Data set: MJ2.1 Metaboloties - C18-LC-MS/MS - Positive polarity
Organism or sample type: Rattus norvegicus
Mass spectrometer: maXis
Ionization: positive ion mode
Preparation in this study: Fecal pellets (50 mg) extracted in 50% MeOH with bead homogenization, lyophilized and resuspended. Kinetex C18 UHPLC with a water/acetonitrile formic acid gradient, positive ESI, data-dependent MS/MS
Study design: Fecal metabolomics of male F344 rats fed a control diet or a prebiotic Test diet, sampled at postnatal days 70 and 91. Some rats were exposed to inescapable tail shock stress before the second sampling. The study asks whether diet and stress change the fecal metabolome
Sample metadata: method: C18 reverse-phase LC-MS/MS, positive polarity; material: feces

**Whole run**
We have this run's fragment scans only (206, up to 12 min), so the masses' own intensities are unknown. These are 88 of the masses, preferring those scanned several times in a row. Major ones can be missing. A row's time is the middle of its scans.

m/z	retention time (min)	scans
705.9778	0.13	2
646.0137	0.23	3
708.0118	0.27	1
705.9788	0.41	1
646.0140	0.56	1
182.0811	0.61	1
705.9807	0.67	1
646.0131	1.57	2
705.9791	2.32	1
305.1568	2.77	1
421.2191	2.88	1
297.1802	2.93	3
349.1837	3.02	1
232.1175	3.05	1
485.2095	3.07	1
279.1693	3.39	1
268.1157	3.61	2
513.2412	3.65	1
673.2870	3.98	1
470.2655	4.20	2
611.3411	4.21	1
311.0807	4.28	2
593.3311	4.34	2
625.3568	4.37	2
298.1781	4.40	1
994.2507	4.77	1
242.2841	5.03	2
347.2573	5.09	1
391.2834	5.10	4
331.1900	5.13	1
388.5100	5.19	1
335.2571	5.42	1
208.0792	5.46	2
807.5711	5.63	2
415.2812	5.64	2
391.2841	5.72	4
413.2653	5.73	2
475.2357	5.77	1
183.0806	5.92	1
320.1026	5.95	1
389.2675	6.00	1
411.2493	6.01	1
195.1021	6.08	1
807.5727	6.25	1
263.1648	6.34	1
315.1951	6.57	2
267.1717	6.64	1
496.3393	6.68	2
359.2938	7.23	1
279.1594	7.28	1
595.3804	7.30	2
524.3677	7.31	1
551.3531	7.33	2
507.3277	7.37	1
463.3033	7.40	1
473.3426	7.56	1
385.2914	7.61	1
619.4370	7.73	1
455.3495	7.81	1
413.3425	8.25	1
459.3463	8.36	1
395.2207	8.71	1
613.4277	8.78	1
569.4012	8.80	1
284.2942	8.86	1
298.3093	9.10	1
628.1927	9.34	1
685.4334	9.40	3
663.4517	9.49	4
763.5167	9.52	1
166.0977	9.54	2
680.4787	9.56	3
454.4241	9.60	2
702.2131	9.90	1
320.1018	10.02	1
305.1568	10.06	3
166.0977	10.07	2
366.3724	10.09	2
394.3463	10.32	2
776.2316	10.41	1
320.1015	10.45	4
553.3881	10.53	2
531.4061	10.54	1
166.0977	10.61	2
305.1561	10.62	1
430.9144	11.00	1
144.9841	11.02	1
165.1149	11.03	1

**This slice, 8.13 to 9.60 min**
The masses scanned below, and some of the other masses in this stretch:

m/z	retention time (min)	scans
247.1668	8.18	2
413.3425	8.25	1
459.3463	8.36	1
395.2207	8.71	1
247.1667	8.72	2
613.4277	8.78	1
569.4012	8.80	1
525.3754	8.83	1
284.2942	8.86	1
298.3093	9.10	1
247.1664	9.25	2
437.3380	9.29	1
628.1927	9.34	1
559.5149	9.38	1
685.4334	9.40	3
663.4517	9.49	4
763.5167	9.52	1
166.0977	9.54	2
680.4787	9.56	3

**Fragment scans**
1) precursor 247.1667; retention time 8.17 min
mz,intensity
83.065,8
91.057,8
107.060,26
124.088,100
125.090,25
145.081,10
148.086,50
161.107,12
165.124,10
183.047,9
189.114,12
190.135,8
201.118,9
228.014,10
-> Tentative composition C12H19N6+. This scan alone may not settle the call.
Assigned peaks:
- 107.060 C6H7N2+
- 124.088 C6H10N3+
- 148.086 C8H10N3+
- 161.107 C10H13N2+
- 189.114 C10H13N4+

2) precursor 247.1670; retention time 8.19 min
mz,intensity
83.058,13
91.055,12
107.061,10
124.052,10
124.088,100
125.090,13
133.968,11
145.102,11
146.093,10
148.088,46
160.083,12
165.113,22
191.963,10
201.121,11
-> Composition C12H19N6+; not identified further. This scan alone may not settle the call.

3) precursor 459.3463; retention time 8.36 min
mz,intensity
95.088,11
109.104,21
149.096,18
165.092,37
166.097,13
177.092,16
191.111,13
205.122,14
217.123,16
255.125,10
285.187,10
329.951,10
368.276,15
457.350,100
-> Tentative composition C29H47O4+. Much of the strong signal is not assigned to this ion.

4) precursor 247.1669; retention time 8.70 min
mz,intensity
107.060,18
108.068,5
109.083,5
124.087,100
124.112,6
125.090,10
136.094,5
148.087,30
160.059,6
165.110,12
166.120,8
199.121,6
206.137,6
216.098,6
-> Tentative composition C12H19N6+. This scan alone may not settle the call.
Assigned peaks:
- 107.060 C6H7N2+
- 124.087 C6H10N3+
- 124.112 C8H14N+
- 148.087 C8H10N3+

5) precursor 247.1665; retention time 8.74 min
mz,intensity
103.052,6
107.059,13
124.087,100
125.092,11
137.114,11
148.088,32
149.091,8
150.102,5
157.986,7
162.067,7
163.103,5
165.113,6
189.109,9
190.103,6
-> Composition C12H19N6+; not identified further. This scan alone may not settle the call.
Assigned peaks:
- 124.087 C6H10N3+
- 150.102 C8H12N3+
- 165.113 C8H13N4+

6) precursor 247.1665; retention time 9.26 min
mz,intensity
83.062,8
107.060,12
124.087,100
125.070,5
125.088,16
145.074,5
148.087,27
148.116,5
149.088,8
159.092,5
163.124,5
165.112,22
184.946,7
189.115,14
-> Composition C12H19N6+; not identified further. This scan alone may not settle the call.
Assigned peaks:
- 107.060 C6H7N2+
- 124.087 C6H10N3+
- 148.087 C8H10N3+
- 159.092 C10H11N2+

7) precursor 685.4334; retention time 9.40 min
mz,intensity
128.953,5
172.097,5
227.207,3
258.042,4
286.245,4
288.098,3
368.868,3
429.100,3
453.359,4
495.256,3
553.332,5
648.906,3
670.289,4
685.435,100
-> Tentative composition C42H63NaO4P+. This ion alone may not settle the call.

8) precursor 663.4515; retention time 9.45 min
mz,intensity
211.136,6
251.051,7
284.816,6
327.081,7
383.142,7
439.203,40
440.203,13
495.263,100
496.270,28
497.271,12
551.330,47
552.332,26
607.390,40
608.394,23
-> [M+H]+ of C42H63O4P, probably Tris(2,4-di-tert-butylphenyl)phosphate, CC(C)(C)c1ccc(OP(=O)(Oc2ccc(C(C)(C)C)cc2C(C)(C)C)Oc2ccc(C(C)(C)C)cc2C(C)(C)C)c(C(C)(C)C)c1.

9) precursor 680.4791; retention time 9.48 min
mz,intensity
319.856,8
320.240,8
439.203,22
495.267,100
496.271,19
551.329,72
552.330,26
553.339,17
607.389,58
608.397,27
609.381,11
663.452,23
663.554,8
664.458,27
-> Appears at about the same time as scan 8, and the two masses fit one molecule, C42H63O4P, as [M+H]+ there and [M+NH4]+ here. [M+NH4]+ of C42H63O4P, probably Tris(2,4-di-tert-butylphenyl)phosphate, CC(C)(C)c1ccc(OP(=O)(Oc2ccc(C(C)(C)C)cc2C(C)(C)C)Oc2ccc(C(C)(C)C)cc2C(C)(C)C)c(C(C)(C)C)c1.
Assigned peaks:
- 439.203 C26H32O4P+
- 495.267 C30H40O4P+
- 551.329 C34H48O4P+
- 607.389 C38H56O4P+
- 608.397 C38H57O4P+•
- 663.452 C42H64O4P+
- 664.458 C42H65O4P+•
Possible structures for C42H63O4P [M+NH4]+ (probability):
- Tris(2,4-di-tert-butylphenyl)phosphate, CC(C)(C)c1ccc(OP(=O)(Oc2ccc(C(C)(C)C)cc2C(C)(C)C)Oc2ccc(C(C)(C)C)cc2C(C)(C)C)c(C(C)(C)C)c1 (0.77)
- other (0.23)

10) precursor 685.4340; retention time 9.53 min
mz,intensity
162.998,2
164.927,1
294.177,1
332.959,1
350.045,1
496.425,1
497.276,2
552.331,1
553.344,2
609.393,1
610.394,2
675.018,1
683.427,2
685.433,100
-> Tentative composition C42H63NaO4P+. This ion alone may not settle the call.

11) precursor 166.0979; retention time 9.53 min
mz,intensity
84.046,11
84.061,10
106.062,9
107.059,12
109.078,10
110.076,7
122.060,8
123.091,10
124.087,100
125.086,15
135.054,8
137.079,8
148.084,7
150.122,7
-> Likely formula C8H11N3O ([M+H]+, ion C8H12N3O+). This scan alone may not settle the call.
Assigned peaks:
- 107.059 C6H7N2+
- 122.060 C7H8NO+
- 124.087 C6H10N3+
Possible structures for C8H11N3O [M+H]+ (probability):
- CC(=O)Nc1cc(C)cc(N)n1 (in silico) (0.04)
- CC(=O)Nc1ccc(C)c(N)n1 (in silico) (0.03)
- CC(=O)Nc1nc(N)ccc1C (in silico) (0.03)
- other (0.90)

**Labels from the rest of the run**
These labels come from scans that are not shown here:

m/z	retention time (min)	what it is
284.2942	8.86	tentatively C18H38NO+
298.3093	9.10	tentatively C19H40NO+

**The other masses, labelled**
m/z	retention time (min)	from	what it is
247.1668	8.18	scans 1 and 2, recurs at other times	tentatively C12H19N6+ (perhaps background, or a peak's tail)
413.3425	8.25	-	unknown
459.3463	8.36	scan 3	tentatively C29H47O4+ (the spectrum may be mixed)
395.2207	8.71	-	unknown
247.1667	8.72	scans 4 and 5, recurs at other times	tentatively C12H19N6+ (perhaps background, or a peak's tail)
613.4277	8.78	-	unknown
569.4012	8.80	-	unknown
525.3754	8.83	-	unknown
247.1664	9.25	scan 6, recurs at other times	probably C12H19N6+ (perhaps background, or a peak's tail)
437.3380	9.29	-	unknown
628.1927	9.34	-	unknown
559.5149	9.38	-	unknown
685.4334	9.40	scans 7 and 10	tentatively C42H63NaO4P+
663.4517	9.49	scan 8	likely Tris(2,4-di-tert-butylphenyl)phosphate, C42H63O4P [M+H]+, usually a lab contaminant
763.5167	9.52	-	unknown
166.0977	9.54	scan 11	probably C8H11N3O [M+H]+
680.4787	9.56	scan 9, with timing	probably [M+NH4]+ of the molecule that gives 663.4517 (likely Tris(2,4-di-tert-butylphenyl)phosphate), usually a lab contaminant

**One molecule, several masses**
- At 9.49 min, 2 masses probably come from one molecule, likely Tris(2,4-di-tert-butylphenyl)phosphate (C42H63O4P), usually a lab contaminant: 663.4517 [M+H]+ and 680.4787 [M+NH4]+.